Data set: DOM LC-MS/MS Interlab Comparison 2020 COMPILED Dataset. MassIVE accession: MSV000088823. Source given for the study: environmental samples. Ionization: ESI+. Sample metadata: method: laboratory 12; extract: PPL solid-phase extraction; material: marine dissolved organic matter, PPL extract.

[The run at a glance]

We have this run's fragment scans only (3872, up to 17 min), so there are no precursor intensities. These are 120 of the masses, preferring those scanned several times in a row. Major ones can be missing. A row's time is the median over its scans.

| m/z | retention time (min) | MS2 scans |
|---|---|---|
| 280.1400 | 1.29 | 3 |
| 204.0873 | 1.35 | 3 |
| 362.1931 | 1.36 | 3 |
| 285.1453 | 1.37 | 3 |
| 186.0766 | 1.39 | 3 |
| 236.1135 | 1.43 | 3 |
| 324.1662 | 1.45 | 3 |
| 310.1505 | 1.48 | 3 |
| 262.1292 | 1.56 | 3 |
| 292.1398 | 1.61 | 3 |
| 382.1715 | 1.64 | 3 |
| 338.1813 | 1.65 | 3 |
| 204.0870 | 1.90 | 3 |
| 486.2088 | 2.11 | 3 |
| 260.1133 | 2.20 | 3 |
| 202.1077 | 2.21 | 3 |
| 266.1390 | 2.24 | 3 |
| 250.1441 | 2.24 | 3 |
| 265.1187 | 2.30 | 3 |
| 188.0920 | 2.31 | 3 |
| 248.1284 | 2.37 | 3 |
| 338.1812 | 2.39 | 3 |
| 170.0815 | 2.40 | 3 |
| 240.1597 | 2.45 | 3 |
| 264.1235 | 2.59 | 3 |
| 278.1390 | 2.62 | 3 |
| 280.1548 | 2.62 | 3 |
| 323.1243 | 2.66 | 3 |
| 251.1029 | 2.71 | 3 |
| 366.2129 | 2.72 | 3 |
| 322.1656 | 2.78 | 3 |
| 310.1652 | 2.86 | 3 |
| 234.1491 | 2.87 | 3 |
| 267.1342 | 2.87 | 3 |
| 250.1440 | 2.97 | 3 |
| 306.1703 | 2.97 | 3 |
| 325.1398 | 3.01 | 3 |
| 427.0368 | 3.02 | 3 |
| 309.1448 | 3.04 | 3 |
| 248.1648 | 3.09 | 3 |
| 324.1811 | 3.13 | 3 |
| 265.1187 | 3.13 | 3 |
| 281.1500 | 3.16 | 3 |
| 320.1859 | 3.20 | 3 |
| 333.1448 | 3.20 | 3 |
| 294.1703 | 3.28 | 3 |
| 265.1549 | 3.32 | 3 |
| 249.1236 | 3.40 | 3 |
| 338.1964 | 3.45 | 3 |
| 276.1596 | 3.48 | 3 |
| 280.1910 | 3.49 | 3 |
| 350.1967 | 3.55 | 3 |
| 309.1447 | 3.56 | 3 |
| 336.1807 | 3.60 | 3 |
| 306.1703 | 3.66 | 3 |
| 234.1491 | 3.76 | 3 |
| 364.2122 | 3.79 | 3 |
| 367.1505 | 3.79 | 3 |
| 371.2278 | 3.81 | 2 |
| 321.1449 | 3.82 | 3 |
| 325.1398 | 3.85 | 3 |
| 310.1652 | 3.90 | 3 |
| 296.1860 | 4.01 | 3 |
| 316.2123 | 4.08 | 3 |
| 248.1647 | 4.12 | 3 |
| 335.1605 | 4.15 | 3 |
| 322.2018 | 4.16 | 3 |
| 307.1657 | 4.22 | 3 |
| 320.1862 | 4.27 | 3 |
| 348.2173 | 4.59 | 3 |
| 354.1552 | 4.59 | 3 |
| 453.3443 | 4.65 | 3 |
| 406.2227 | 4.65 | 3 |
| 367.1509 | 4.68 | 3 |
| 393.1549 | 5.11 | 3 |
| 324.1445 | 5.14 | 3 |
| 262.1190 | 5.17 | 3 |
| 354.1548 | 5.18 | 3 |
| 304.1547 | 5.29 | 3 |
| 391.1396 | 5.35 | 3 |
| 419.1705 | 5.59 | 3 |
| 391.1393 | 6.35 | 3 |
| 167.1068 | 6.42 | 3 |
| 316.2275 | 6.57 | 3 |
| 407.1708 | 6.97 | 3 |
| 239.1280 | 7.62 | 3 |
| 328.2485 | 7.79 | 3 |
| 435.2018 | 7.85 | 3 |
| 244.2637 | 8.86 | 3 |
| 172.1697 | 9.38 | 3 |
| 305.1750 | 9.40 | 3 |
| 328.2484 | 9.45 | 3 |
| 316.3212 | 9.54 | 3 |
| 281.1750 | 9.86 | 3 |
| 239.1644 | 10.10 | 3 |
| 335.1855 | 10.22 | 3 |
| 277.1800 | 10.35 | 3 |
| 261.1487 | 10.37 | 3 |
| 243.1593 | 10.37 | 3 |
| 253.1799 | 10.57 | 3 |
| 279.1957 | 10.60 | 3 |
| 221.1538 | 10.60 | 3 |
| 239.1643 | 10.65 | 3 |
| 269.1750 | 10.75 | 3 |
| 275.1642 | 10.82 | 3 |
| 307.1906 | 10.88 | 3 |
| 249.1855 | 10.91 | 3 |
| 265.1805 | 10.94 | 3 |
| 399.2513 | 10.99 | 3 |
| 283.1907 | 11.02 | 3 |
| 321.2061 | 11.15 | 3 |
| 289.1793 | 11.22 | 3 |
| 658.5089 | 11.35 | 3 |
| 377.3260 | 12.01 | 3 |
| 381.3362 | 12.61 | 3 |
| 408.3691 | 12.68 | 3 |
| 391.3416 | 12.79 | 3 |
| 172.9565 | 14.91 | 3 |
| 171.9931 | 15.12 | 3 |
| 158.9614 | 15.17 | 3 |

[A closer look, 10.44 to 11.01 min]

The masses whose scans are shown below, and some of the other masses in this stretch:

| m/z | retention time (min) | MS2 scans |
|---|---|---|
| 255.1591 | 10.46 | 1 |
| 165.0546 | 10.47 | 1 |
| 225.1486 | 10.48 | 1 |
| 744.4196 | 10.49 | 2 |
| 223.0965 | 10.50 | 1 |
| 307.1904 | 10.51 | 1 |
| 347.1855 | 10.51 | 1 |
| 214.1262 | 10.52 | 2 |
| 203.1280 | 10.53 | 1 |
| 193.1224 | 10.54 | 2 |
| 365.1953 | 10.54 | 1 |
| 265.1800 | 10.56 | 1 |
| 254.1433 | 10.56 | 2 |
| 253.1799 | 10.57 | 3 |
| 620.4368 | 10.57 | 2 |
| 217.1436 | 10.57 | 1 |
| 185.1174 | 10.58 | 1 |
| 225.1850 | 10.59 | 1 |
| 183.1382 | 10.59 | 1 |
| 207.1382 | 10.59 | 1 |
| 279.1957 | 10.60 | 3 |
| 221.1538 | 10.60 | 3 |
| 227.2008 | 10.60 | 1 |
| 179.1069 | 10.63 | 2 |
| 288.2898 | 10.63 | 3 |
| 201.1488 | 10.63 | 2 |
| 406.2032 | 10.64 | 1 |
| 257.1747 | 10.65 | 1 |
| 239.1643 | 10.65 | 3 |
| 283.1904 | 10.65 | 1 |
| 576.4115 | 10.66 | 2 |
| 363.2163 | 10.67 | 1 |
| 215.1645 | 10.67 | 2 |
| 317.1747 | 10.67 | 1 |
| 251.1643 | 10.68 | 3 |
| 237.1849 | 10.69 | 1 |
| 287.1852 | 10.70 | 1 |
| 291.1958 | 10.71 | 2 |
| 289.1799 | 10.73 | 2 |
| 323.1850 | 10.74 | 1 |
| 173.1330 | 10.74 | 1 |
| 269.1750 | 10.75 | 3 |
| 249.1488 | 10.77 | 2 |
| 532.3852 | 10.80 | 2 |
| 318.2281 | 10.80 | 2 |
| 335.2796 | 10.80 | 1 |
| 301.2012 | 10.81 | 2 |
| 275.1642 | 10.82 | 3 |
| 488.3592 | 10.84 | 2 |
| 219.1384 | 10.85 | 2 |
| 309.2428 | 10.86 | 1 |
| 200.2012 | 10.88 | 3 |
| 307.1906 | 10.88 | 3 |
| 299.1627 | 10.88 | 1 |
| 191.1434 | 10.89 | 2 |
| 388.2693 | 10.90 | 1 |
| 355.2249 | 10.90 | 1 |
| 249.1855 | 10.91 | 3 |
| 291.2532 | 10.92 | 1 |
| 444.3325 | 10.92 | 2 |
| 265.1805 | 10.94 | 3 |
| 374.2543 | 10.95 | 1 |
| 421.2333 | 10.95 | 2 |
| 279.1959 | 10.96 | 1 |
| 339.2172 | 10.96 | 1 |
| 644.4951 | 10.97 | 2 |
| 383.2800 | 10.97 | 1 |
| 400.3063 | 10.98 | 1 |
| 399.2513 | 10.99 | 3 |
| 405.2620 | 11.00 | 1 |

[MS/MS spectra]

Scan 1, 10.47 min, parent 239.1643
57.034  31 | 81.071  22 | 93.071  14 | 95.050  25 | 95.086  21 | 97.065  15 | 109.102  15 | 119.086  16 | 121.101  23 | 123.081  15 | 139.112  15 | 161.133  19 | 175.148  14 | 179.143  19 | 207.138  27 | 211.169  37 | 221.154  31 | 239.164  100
Composition C14H23O3+; not identified further.
Peak assignments:
  57.034 C3H5O+
  81.071 C6H9+
  93.071 C7H9+
  95.050 C6H7O+
  95.086 C7H11+
  97.065 C6H9O+
  109.102 C8H13+
  119.086 C9H11+
  139.112 C9H15O+
  161.133 C12H17+ (C2H6O3 lost)
  175.148 C13H19+ (CH2O2 + H2O lost)
  179.143 C12H19O+ (C2H4O2 lost)
  207.138 C13H19O2+ (CH4O lost)
  211.169 C13H23O2+ (CO lost)
  221.154 C14H21O2+ (H2O lost)
  239.164 C14H23O3+ (precursor)

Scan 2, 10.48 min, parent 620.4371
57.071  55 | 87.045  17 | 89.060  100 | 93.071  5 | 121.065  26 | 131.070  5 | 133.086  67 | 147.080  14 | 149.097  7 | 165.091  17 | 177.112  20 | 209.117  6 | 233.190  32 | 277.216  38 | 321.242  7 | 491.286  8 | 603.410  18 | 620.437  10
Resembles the [M+NH4]+ spectrum of Nonoxynol-9 (CCCCCCCCCc1ccc(OCCOCCOCCOCCOCCOCCOCCOCCOCCO)cc1, m/z 634.4525); the precursor differs by -CH2. 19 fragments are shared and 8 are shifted. Formula C32H58O10, [M+NH4]+. Most simply one CH2 fewer (demethylated form or lower homolog), position undetermined. The scaffold is a hypothesis.
Peak assignments:
  57.071 C4H9+
  87.045 C4H7O2+
  89.060 C4H9O2+
  93.071 C7H9+
  121.065 C8H9O+
  131.070 C6H11O3+
  147.080 C10H11O+
  149.097 C10H13O+
  165.091 C10H13O2+
  177.112 C8H17O4+
  233.190 C16H25O+
  277.216 C18H29O2+
  321.242 C20H33O3+
  491.286 C24H43O10+
  603.410 C32H59O10+ (NH3 lost)
  620.437 C32H62NO10+ (precursor)

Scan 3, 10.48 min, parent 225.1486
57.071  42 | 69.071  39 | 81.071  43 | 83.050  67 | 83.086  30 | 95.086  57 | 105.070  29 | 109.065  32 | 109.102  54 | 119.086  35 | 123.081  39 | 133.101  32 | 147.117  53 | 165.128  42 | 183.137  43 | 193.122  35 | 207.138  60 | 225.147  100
Best formula C13H20O3 as [M+H]+; not identified further.
Peak assignments:
  57.071 C4H9+
  69.071 C5H9+
  81.071 C6H9+
  83.050 C5H7O+
  83.086 C6H11+
  95.086 C7H11+
  105.070 C8H9+
  109.065 C7H9O+
  109.102 C8H13+
  119.086 C9H11+
  147.117 C11H15+ (C2H6O3 lost)
  165.128 C11H17O+ (C2H4O2 lost)
  193.122 C12H17O2+ (CH4O lost)
  207.138 C13H19O2+ (H2O lost)
  225.147 C13H21O3+ (precursor)

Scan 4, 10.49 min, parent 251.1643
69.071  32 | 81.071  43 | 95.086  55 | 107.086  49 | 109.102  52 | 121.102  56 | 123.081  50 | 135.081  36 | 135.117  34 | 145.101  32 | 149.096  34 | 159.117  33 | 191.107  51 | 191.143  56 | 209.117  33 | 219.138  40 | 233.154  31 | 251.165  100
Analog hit: 2-Methyl-6-methylidene-9-propan-2-yl-11-oxatricyclo[6.2.1.01,5]undecan-8-ol | C=C1CC2(O)OC3(CC2C(C)C)C(C)CCC13 | [M+H-H2O]+ | delta +31.9898 | +O2. (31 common, 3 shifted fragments) That gives C15H23O3+. Probably two more oxygens; the site is not known. The scaffold is a hypothesis.
Peak assignments:
  69.071 C5H9+
  81.071 C6H9+
  95.086 C7H11+
  107.086 C8H11+
  109.102 C8H13+
  135.081 C9H11O+
  135.117 C10H15+
  145.101 C11H13+
  149.096 C10H13O+
  159.117 C12H15+ (C3H8O3 lost)
  191.107 C12H15O2+ (C3H8O lost)
  191.143 C13H19O+ (C2H4O2 lost)
  233.154 C15H21O2+ (H2O lost)
  251.165 C15H23O3+ (precursor)

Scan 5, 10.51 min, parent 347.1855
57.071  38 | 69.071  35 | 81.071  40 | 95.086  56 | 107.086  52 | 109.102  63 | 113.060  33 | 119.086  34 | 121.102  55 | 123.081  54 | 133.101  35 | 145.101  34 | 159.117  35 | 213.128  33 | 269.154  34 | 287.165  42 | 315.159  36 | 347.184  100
Composition C20H27O5+; not identified further.
Peak assignments:
  57.071 C4H9+
  69.071 C5H9+
  81.071 C6H9+
  95.086 C7H11+
  107.086 C8H11+
  109.102 C8H13+
  113.060 C6H9O2+
  119.086 C9H11+
  145.101 C11H13+
  159.117 C12H15+
  213.128 C15H17O+
  269.154 C18H21O2+ (C2H6O3 lost)
  287.165 C18H23O3+ (C2H4O2 lost)
  315.159 C19H23O4+ (CH4O lost)
  347.184 C20H27O5+ (precursor)

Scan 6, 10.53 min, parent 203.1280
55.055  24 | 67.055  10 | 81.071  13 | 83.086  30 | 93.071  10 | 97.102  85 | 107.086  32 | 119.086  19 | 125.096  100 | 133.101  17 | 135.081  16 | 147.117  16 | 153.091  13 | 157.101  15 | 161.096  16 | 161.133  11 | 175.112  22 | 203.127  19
Composition C10H19O4+; not identified further.
Peak assignments:
  55.055 C4H7+
  67.055 C5H7+
  81.071 C6H9+
  83.086 C6H11+
  93.071 C7H9+
  97.102 C7H13+
  107.086 C8H11+
  119.086 C9H11+
  125.096 C8H13O+ (C2H6O3 lost)
  135.081 C9H11O+
  153.091 C9H13O2+
  203.127 C10H19O4+ (precursor)

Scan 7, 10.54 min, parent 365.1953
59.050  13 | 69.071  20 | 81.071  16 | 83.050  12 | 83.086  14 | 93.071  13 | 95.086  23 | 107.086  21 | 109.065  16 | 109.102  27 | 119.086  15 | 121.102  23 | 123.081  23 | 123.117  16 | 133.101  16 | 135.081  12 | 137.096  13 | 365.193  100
Formula C18H30O6 ([M+Na]+), rings plus double bonds: 4. No structure assigned.
Peak assignments:
  59.050 C3H7O+
  69.071 C5H9+
  81.071 C6H9+
  83.050 C5H7O+
  83.086 C6H11+
  93.071 C7H9+
  95.086 C7H11+
  107.086 C8H11+
  109.065 C7H9O+
  109.102 C8H13+
  119.086 C9H11+
  123.117 C9H15+
  135.081 C9H11O+
  137.096 C9H13O+
  365.193 C18H30NaO6+ (precursor)

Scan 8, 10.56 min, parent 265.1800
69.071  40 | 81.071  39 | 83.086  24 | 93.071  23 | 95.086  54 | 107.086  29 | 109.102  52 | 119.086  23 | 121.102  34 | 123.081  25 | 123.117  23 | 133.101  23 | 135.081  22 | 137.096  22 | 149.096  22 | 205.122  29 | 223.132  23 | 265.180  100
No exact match. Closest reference: 2-Methyl-6-methylidene-9-propan-2-yl-11-oxatricyclo[6.2.1.01,5]undecan-8-ol, C=C1CC2(O)OC3(CC2C(C)C)C(C)CCC13 ([M+H-H2O]+ 219.1743), shifted by +46.0055 (+CH2O2). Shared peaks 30, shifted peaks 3. That gives C16H25O3+. The formula is firmer than the structure.
Peak assignments:
  69.071 C5H9+
  81.071 C6H9+
  83.086 C6H11+
  93.071 C7H9+
  95.086 C7H11+
  107.086 C8H11+
  109.102 C8H13+
  119.086 C9H11+
  123.117 C9H15+
  135.081 C9H11O+
  137.096 C9H13O+
  149.096 C10H13O+
  205.122 C13H17O2+ (C3H8O lost)
  265.180 C16H25O3+ (precursor)

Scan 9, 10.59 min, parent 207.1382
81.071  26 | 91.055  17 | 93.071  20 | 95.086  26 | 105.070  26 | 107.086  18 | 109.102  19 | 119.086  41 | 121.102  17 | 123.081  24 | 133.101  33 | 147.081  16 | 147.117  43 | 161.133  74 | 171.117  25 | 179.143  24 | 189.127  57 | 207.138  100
Composition C13H19O2+; not identified further.
Peak assignments:
  81.071 C6H9+
  91.055 C7H7+
  93.071 C7H9+
  95.086 C7H11+
  105.070 C8H9+
  107.086 C8H11+
  109.102 C8H13+ (C5H6O2 lost)
  119.086 C9H11+ (C4H8O2 lost)
  147.081 C10H11O+ (C3H8O lost)
  147.117 C11H15+ (C2H4O2 lost)
  161.133 C12H17+ (CH2O2 lost)
  171.117 C13H15+ (2 H2O lost)
  179.143 C12H19O+ (CO lost)
  189.127 C13H17O+ (H2O lost)
  207.138 C13H19O2+ (precursor)

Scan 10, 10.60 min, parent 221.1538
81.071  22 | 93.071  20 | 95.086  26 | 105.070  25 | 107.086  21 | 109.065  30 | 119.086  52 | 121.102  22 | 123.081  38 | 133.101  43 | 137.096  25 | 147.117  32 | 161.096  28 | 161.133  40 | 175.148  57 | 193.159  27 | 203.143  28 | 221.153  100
Composition C14H21O2+; not identified further.
Peak assignments:
  81.071 C6H9+
  93.071 C7H9+
  95.086 C7H11+
  105.070 C8H9+
  107.086 C8H11+
  109.065 C7H9O+
  119.086 C9H11+
  137.096 C9H13O+ (C5H8O lost)
  147.117 C11H15+ (C3H6O2 lost)
  161.096 C11H13O+ (C3H8O lost)
  161.133 C12H17+ (C2H4O2 lost)
  175.148 C13H19+ (CH2O2 lost)
  193.159 C13H21O+ (CO lost)
  203.143 C14H19O+ (H2O lost)
  221.153 C14H21O2+ (precursor)

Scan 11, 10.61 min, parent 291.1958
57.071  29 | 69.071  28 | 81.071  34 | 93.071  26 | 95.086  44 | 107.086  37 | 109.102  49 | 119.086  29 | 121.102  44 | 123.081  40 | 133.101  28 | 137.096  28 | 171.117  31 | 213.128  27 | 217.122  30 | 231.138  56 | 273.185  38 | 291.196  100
Composition C18H27O3+; not identified further.
Peak assignments:
  57.071 C4H9+
  69.071 C5H9+
  81.071 C6H9+
  93.071 C7H9+
  95.086 C7H11+
  107.086 C8H11+
  109.102 C8H13+
  119.086 C9H11+
  137.096 C9H13O+
  171.117 C13H15+
  213.128 C15H17O+
  217.122 C14H17O2+ (C4H10O lost)
  231.138 C15H19O2+ (C3H8O lost)
  273.185 C18H25O2+ (H2O lost)
  291.196 C18H27O3+ (precursor)

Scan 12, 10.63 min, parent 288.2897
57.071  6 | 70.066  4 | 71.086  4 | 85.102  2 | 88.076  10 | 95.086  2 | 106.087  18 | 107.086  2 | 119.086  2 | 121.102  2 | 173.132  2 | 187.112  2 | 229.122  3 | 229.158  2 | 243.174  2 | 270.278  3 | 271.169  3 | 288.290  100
Composition C17H38NO2+; not identified further.
Chance of each structure for C17H34O2 [M+NH4]+:
  Methyl hexadecanoate, CCCCCCCCCCCCCCCC(=O)OC 0.24
  FA 17:0, CCCCCCCCCCCCCCCCC(=O)O 0.10
  not listed 0.66
Peak assignments:
  57.071 C4H9+
  70.066 C4H8N+
  71.086 C5H11+
  85.102 C6H13+
  88.076 C4H10NO+
  95.086 C7H11+
  106.087 C4H12NO2+
  107.086 C8H11+
  288.290 C17H38NO2+ (precursor)

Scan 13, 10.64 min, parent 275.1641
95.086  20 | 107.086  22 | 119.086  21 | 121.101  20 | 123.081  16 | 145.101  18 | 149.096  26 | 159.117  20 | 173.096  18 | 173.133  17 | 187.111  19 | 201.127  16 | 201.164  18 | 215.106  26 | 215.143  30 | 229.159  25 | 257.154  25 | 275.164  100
Composition C17H23O3+; not identified further.
Peak assignments:
  95.086 C7H11+
  107.086 C8H11+
  119.086 C9H11+
  145.101 C11H13+
  149.096 C10H13O+
  159.117 C12H15+
  173.096 C12H13O+
  173.133 C13H17+
  187.111 C13H15O+ (C4H8O2 lost)
  201.127 C14H17O+ (C3H6O2 lost)
  201.164 C15H21+ (C2H2O3 lost)
  215.143 C15H19O+ (C2H4O2 lost)
  229.159 C16H21O+ (CH2O2 lost)
  257.154 C17H21O2+ (H2O lost)
  275.164 C17H23O3+ (precursor)

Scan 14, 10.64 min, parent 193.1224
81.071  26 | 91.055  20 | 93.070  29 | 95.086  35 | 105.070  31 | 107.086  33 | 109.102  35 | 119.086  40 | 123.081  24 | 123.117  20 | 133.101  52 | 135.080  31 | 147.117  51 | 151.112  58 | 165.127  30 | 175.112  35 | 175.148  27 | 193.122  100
Composition C12H17O2+; not identified further.
Peak assignments:
  81.071 C6H9+
  91.055 C7H7+
  93.070 C7H9+
  95.086 C7H11+ (C5H6O2 lost)
  105.070 C8H9+ (C4H8O2 lost)
  107.086 C8H11+ (C4H6O2 lost)
  109.102 C8H13+ (C4H4O2 lost)
  119.086 C9H11+ (C3H6O2 lost)
  123.117 C9H15+ (C3H2O2 lost)
  135.080 C9H11O+ (C3H6O lost)
  147.117 C11H15+ (CH2O2 lost)
  151.112 C10H15O+ (C2H2O lost)
  165.127 C11H17O+ (CO lost)
  175.112 C12H15O+ (H2O lost)
  193.122 C12H17O2+ (precursor)

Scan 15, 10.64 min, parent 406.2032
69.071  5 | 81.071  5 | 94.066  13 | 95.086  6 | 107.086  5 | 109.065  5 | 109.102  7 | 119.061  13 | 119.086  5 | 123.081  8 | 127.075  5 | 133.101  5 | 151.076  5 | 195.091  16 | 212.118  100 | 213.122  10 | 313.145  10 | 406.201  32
Composition C26H24N5+; not identified further. Class: Benzene and substituted derivatives.
Peak assignments:
  69.071 C5H9+
  81.071 C6H9+
  94.066 C6H8N+
  95.086 C7H11+
  107.086 C8H11+
  109.102 C8H13+
  119.061 C7H7N2+
  119.086 C9H11+
  195.091 C13H11N2+
  212.118 C13H14N3+
  313.145 C20H17N4+ (C6H7N lost)
  406.201 C26H24N5+ (precursor)

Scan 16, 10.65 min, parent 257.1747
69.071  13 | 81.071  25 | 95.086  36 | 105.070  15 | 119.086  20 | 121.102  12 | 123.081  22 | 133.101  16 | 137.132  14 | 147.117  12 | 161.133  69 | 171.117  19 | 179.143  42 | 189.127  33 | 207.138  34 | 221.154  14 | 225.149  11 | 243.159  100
A weak lead: FA 13:2;O2 methyl ester, C14H24O4, [M+H]+.
Peak assignments:
  69.071 C5H9+
  81.071 C6H9+
  95.086 C7H11+
  105.070 C8H9+
  119.086 C9H11+
  137.132 C10H17+
  147.117 C11H15+
  161.133 C12H17+
  171.117 C13H15+
  179.143 C12H19O+ (C2H6O3 lost)
  189.127 C13H17O+
  207.138 C13H19O2+
  221.154 C14H21O2+ (2 H2O lost)
  225.149 C13H21O3+ (CH4O lost)
  243.159 C13H23O4+ (CH2 lost)

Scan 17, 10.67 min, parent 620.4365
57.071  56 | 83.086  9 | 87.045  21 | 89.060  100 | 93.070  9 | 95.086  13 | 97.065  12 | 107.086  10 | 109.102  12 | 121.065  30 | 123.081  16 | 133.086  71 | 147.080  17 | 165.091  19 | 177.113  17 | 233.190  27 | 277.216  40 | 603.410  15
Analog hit: Nonoxynol-9 | CCCCCCCCCc1ccc(OCCOCCOCCOCCOCCOCCOCCOCCOCCO)cc1 | [M+NH4]+ | delta -14.0157 | -CH2. (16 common, 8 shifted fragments) Likely C32H58O10, observed as [M+NH4]+. Probably one CH2 fewer (demethylated form or lower homolog); the site is not known. The link is tentative.
Peak assignments:
  57.071 C4H9+
  87.045 C4H7O2+
  89.060 C4H9O2+
  93.070 C7H9+
  121.065 C8H9O+
  147.080 C10H11O+
  165.091 C10H13O2+
  177.113 C8H17O4+
  233.190 C16H25O+
  277.216 C18H29O2+
  603.410 C32H59O10+ (NH3 lost)

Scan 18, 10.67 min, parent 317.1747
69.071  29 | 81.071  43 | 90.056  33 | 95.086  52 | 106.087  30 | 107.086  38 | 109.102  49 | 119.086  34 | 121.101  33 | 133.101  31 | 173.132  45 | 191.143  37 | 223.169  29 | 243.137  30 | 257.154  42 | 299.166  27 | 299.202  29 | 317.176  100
Composition C19H25O4+; not identified further.
Chance of each structure for C19H24O4 [M+H]+:
  gibberellin A9, C=C1CC23CC1CCC2C12CCCC(C)(C(=O)O1)C2C3C(=O)O 0.18
  not listed 0.82
Peak assignments:
  69.071 C5H9+
  81.071 C6H9+
  95.086 C7H11+
  107.086 C8H11+
  109.102 C8H13+
  119.086 C9H11+
  173.132 C13H17+
  191.143 C13H19O+
  257.154 C17H21O2+ (C2H4O2 lost)
  299.166 C19H23O3+ (H2O lost)
  317.176 C19H25O4+ (precursor)

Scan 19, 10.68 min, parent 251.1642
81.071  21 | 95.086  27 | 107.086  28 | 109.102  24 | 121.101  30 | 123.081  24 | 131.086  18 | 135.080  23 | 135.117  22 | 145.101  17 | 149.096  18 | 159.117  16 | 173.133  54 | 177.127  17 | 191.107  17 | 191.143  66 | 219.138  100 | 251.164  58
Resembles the [M+H]+ spectrum of Methyl jasmonate (CCC=CCC1C(=O)CCC1CC(=O)OC, m/z 225.1485); the precursor differs by +C2H2. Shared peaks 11, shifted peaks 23. Formula C15H22O3, [M+H]+. Reads as C2H2 more (two carbons and a double bond). Treat the relationship as a lead only.
Peak assignments:
  81.071 C6H9+
  95.086 C7H11+
  107.086 C8H11+
  109.102 C8H13+
  131.086 C10H11+
  135.080 C9H11O+
  135.117 C10H15+
  145.101 C11H13+
  149.096 C10H13O+
  159.117 C12H15+ (C3H8O3 lost)
  173.133 C13H17+ (C2H6O3 lost)
  177.127 C12H17O+ (C3H6O2 lost)
  191.107 C12H15O2+ (C3H8O lost)
  191.143 C13H19O+ (C2H4O2 lost)
  219.138 C14H19O2+ (CH4O lost)
  251.164 C15H23O3+ (precursor)

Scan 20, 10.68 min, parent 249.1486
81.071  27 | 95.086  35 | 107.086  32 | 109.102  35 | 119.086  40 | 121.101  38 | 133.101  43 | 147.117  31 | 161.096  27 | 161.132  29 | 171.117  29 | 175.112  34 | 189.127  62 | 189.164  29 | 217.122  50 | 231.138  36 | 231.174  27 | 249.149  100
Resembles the [M+H-H2O]+ spectrum of Walleminone (C=C1CC(O)C(O)C(C)C(=O)CC2C1CC2(C)C, m/z 235.1693); the precursor differs by +O -H2. 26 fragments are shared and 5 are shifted. That gives C15H21O3+. The scaffold is a hypothesis.
Peak assignments:
  81.071 C6H9+
  95.086 C7H11+
  107.086 C8H11+
  109.102 C8H13+
  119.086 C9H11+
  147.117 C11H15+
  161.096 C11H13O+ (C4H8O2 lost)
  161.132 C12H17+ (C3H4O3 lost)
  171.117 C13H15+ (C2H6O3 lost)
  175.112 C12H15O+ (C3H6O2 lost)
  189.127 C13H17O+ (C2H4O2 lost)
  231.138 C15H19O2+ (H2O lost)
  249.149 C15H21O3+ (precursor)

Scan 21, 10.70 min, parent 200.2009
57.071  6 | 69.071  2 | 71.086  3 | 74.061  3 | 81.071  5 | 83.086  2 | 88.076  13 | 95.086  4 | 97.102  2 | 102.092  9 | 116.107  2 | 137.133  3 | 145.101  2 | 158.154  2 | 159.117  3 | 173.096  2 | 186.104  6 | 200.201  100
C12H26NO+; most likely C12H25NO as [M+H]+. No structure assigned.
Peak assignments:
  57.071 C4H9+
  69.071 C5H9+
  71.086 C5H11+
  74.061 C3H8NO+
  81.071 C6H9+
  83.086 C6H11+
  88.076 C4H10NO+
  95.086 C7H11+
  97.102 C7H13+
  102.092 C5H12NO+ (C7H14 lost)
  116.107 C6H14NO+ (C6H12 lost)
  137.133 C10H17+
  158.154 C9H20NO+ (C3H6 lost)
  200.201 C12H26NO+ (precursor)

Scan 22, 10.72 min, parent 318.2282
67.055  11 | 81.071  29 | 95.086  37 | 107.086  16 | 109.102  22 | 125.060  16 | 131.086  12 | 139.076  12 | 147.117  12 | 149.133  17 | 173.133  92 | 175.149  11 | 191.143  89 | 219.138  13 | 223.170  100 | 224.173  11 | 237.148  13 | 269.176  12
C16H32NO5+; most likely C16H28O5 as [M+NH4]+. No structure assigned.
Peak assignments:
  67.055 C5H7+
  81.071 C6H9+
  95.086 C7H11+
  107.086 C8H11+
  109.102 C8H13+
  125.060 C7H9O2+
  131.086 C10H11+
  139.076 C8H11O2+
  147.117 C11H15+
  149.133 C11H17+
  173.133 C13H17+
  175.149 C13H19+
  191.143 C13H19O+
  219.138 C14H19O2+
  223.170 C14H23O2+
  237.148 C14H21O3+
  269.176 C15H25O4+

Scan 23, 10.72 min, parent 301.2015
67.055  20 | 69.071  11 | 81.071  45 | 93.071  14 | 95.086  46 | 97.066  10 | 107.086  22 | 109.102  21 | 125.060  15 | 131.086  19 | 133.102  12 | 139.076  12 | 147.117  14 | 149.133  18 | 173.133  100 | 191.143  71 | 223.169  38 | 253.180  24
Elutes with scan 22, and together they fit one molecule, C16H28O5, as [M+NH4]+ there and [M+H]+ here. The ion is then C16H29O5+.
Peak assignments:
  67.055 C5H7+
  69.071 C5H9+
  81.071 C6H9+
  93.071 C7H9+
  95.086 C7H11+
  97.066 C6H9O+
  107.086 C8H11+
  109.102 C8H13+
  125.060 C7H9O2+
  131.086 C10H11+
  139.076 C8H11O2+
  147.117 C11H15+
  149.133 C11H17+
  173.133 C13H17+
  191.143 C13H19O+
  223.169 C14H23O2+ (C2H6O3 lost)
  253.180 C15H25O3+ (CH4O2 lost)

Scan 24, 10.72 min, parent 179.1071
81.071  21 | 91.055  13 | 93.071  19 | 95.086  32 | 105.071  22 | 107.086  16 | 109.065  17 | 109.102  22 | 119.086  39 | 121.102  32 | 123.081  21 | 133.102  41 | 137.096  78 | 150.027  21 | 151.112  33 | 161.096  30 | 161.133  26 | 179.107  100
Composition C11H15O2+; not identified further. May be an in-source fragment.
Peak assignments:
  81.071 C6H9+ (C5H6O2 lost)
  91.055 C7H7+ (C4H8O2 lost)
  93.071 C7H9+ (C4H6O2 lost)
  95.086 C7H11+ (C4H4O2 lost)
  105.071 C8H9+ (C3H6O2 lost)
  107.086 C8H11+ (C3H4O2 lost)
  109.065 C7H9O+ (C4H6O lost)
  109.102 C8H13+ (C3H2O2 lost)
  119.086 C9H11+ (C2H4O2 lost)
  137.096 C9H13O+ (C2H2O lost)
  151.112 C10H15O+ (CO lost)
  161.096 C11H13O+ (H2O lost)
  179.107 C11H15O2+ (precursor)

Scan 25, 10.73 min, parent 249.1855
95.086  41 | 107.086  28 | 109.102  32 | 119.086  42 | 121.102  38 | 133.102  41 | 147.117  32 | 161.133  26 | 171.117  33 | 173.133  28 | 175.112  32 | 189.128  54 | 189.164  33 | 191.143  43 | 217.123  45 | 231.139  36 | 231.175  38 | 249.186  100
Composition C16H25O2+; not identified further.
Peak assignments:
  95.086 C7H11+
  107.086 C8H11+
  109.102 C8H13+
  119.086 C9H11+
  147.117 C11H15+
  161.133 C12H17+ (C4H8O2 lost)
  171.117 C13H15+
  173.133 C13H17+ (C3H8O2 lost)
  175.112 C12H15O+ (C4H10O lost)
  189.128 C13H17O+ (C3H8O lost)
  189.164 C14H21+ (C2H4O2 lost)
  191.143 C13H19O+ (C3H6O lost)
  231.175 C16H23O+ (H2O lost)
  249.186 C16H25O2+ (precursor)

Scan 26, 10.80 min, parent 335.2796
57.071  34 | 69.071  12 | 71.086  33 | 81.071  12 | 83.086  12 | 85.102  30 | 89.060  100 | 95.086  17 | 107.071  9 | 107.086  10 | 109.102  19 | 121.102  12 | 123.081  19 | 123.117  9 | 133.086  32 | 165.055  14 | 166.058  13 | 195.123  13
C18H39O5+; most likely C18H38O5 as [M+H]+. No structure assigned.
Chance of each structure for C18H38O5 [M+H]+:
  2-[2-[2-(2-decoxyethoxy)ethoxy]ethoxy]ethanol, CCCCCCCCCCOCCOCCOCCOCCO 0.23
  not listed 0.77
Peak assignments:
  57.071 C4H9+
  69.071 C5H9+
  71.086 C5H11+
  81.071 C6H9+
  83.086 C6H11+
  85.102 C6H13+
  95.086 C7H11+
  107.071 C4H11O3+
  107.086 C8H11+
  109.102 C8H13+
  123.117 C9H15+
  195.123 C8H19O5+

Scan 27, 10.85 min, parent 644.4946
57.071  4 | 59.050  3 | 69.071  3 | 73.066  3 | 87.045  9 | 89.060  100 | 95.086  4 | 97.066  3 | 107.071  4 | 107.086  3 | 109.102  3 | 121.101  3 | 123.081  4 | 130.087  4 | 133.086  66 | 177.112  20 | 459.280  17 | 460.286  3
C32H70NO11+; most likely C32H66O11 as [M+NH4]+. No structure assigned.
Chance of each structure for C32H66O11 [M+NH4]+:
  CCCCCCCCCCCCOCCOCCOCCOCCOCCOCCOCCOCCOCCOCCO 0.37
  CC(C)CC(C)CC(CC(C)C)OCCOCCOCCOCCOCCOCCOCCOCCOCCOCCO 0.06
  CCCCCCCCCCC(C)OCCOCCOCCOCCOCCOCCOCCOCCOCCOCCO (in silico) 0.04
  not listed 0.53
Peak assignments:
  87.045 C4H7O2+
  89.060 C4H9O2+
  95.086 C7H11+
  107.071 C4H11O3+
  177.112 C8H17O4+
  459.280 C20H43O11+

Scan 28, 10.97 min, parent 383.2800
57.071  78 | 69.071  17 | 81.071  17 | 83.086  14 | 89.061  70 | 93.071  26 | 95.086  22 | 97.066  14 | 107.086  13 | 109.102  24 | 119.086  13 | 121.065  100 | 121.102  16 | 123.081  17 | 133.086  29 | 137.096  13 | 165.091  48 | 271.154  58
[M+H]+ of C22H38O5; a weak lead is Triton X-45(n=4), CC(C)(C)CC(C)(C)c1ccc(OCCOCCOCCOCCO)cc1 or something close to it.
Chance of each structure for C22H38O5 [M+H]+:
  Triton X-45(n=4), CC(C)(C)CC(C)(C)c1ccc(OCCOCCOCCOCCO)cc1 0.29
  not listed 0.71
Peak assignments:
  57.071 C4H9+
  69.071 C5H9+
  81.071 C6H9+
  83.086 C6H11+
  93.071 C7H9+
  95.086 C7H11+
  97.066 C6H9O+
  107.086 C8H11+
  109.102 C8H13+
  119.086 C9H11+
  121.065 C8H9O+
  137.096 C9H13O+
  165.091 C10H13O2+
  271.154 C14H23O5+

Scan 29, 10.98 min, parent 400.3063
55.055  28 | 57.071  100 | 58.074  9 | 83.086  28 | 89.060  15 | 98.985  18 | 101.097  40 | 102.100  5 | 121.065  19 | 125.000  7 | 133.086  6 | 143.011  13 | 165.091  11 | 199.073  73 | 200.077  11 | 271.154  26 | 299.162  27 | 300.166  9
Appears at about the same time as scan 28, and the two masses fit one molecule, C22H38O5, as [M+H]+ there and [M+NH4]+ here. The ion is then C22H42NO5+.
Chance of each structure for C22H38O5 [M+NH4]+:
  Triton X-45(n=4), CC(C)(C)CC(C)(C)c1ccc(OCCOCCOCCOCCO)cc1 0.27
  not listed 0.73
Peak assignments:
  55.055 C4H7+
  57.071 C4H9+
  83.086 C6H11+
  101.097 C6H13O+
  121.065 C8H9O+
  165.091 C10H13O2+
  271.154 C14H23O5+

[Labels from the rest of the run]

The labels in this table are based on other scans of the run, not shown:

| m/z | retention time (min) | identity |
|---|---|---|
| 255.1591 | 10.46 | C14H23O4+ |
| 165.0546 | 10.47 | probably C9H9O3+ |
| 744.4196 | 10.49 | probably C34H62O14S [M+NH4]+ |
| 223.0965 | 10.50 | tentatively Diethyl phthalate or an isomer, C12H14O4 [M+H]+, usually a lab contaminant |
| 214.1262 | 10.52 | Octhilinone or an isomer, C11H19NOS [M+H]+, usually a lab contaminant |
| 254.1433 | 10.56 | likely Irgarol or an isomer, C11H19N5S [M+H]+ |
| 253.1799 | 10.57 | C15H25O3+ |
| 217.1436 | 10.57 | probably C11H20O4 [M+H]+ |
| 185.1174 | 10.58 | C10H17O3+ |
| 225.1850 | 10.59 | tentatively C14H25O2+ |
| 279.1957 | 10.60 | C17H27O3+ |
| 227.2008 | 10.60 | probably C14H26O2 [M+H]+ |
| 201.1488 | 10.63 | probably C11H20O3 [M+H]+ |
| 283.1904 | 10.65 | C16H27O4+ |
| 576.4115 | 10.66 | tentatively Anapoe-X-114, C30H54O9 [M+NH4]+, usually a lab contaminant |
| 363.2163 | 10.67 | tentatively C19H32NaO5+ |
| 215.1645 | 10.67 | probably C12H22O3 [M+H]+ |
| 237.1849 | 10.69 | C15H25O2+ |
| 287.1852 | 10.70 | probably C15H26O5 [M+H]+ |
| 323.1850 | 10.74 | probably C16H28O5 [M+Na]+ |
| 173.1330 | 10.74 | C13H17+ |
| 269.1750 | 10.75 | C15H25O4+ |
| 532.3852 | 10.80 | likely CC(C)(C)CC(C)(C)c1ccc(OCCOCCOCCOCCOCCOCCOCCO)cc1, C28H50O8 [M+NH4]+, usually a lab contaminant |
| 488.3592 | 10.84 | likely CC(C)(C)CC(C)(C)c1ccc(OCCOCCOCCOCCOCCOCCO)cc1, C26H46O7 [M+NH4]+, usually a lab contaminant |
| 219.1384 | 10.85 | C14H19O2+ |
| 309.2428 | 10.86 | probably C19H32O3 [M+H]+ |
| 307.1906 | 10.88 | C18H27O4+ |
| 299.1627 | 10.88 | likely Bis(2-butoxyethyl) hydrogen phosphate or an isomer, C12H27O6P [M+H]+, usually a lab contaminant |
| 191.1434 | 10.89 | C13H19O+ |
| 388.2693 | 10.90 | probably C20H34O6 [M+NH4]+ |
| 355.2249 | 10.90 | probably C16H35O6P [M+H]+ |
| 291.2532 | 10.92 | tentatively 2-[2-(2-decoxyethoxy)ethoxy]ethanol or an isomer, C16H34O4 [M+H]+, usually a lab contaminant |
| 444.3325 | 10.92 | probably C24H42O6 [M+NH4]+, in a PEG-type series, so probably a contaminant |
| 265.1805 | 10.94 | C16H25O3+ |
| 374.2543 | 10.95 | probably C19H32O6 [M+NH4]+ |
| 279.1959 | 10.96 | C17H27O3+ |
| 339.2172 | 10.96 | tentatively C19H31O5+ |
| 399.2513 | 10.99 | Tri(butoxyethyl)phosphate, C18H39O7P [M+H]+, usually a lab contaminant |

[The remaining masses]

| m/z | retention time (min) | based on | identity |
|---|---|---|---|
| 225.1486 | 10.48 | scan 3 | probably C13H20O3 [M+H]+ |
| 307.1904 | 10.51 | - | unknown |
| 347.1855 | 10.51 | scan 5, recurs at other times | C20H27O5+ (perhaps background, or a peak's tail) |
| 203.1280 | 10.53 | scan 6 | C10H19O4+ |
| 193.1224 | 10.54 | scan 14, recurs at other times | C12H17O2+ (perhaps background, or a peak's tail) |
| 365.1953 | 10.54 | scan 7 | probably C18H30O6 [M+Na]+ |
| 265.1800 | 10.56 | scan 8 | C16H25O3+ |
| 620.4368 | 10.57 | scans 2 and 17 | probably C32H58O10 [M+NH4]+, in a PEG-type series, so probably a contaminant |
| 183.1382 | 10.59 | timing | probably [M+H-H2O]+ of the molecule that gives 201.1488 (C11H20O3) |
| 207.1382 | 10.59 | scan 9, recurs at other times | C13H19O2+ (perhaps background, or a peak's tail) |
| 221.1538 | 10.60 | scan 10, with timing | probably [M+H-2H2O]+ of the molecule that gives 257.1747 (tentatively FA 13:2;O2 methyl ester) |
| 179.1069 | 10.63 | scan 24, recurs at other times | C11H15O2+ (perhaps background, or a peak's tail) |
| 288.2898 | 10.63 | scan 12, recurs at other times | C17H38NO2+ (perhaps background, or a peak's tail) |
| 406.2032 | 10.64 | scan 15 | C26H24N5+ |
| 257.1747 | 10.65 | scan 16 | tentatively FA 13:2;O2 methyl ester, C14H24O4 [M+H]+ |
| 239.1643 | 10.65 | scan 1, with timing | probably [M+H-H2O]+ of the molecule that gives 257.1747 (tentatively FA 13:2;O2 methyl ester) |
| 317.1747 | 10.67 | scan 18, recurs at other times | C19H25O4+ (perhaps background, or a peak's tail) |
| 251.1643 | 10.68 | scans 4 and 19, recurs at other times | probably C15H22O3 [M+H]+ (perhaps background, or a peak's tail) |
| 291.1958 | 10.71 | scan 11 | C18H27O3+ |
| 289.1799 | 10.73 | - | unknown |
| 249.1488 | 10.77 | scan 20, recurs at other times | C15H21O3+ (perhaps background, or a peak's tail) |
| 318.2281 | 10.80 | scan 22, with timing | probably [M+NH4]+ of the molecule that gives 301.2012 (C16H28O5) |
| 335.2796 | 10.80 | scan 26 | probably C18H38O5 [M+H]+ |
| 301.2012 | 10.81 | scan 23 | probably C16H28O5 [M+H]+ |
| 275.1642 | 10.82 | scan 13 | C17H23O3+ |
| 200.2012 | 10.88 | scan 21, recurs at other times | probably C12H25NO [M+H]+ (perhaps background, or a peak's tail) |
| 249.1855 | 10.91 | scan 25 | C16H25O2+ |
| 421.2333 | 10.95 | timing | probably [M+Na]+ of the molecule that gives 399.2513 (Tri(butoxyethyl)phosphate), usually a lab contaminant |
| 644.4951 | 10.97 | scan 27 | probably C32H66O11 [M+NH4]+ |
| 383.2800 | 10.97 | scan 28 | tentatively Triton X-45(n=4) or an isomer, C22H38O5 [M+H]+, usually a lab contaminant |
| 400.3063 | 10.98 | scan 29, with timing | probably [M+NH4]+ of the molecule that gives 383.2800 (tentatively Triton X-45(n=4) or an isomer), usually a lab contaminant |
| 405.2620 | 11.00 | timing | probably [M+Na]+ of the molecule that gives 383.2800 (tentatively Triton X-45(n=4) or an isomer), usually a lab contaminant |

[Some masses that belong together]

- At 10.63 min, 2 masses probably come from one molecule, C11H20O3: 201.1488 [M+H]+ and 183.1382 [M+H-H2O]+.
- At 10.65 min, 3 masses probably come from one molecule, tentatively FA 13:2;O2 methyl ester (C14H24O4): 257.1747 [M+H]+, 239.1643 [M+H-H2O]+ and 221.1538 [M+H-2H2O]+.
- At 10.81 min, 2 masses probably come from one molecule, C16H28O5: 301.2012 [M+H]+ and 318.2281 [M+NH4]+.
- At 10.97 min, 3 masses probably come from one molecule, tentatively Triton X-45(n=4) or an isomer (C22H38O5), usually a lab contaminant: 383.2800 [M+H]+, 405.2620 [M+Na]+ and 400.3063 [M+NH4]+.
- At 10.99 min, 2 masses probably come from one molecule, Tri(butoxyethyl)phosphate (C18H39O7P), usually a lab contaminant: 399.2513 [M+H]+ and 421.2333 [M+Na]+.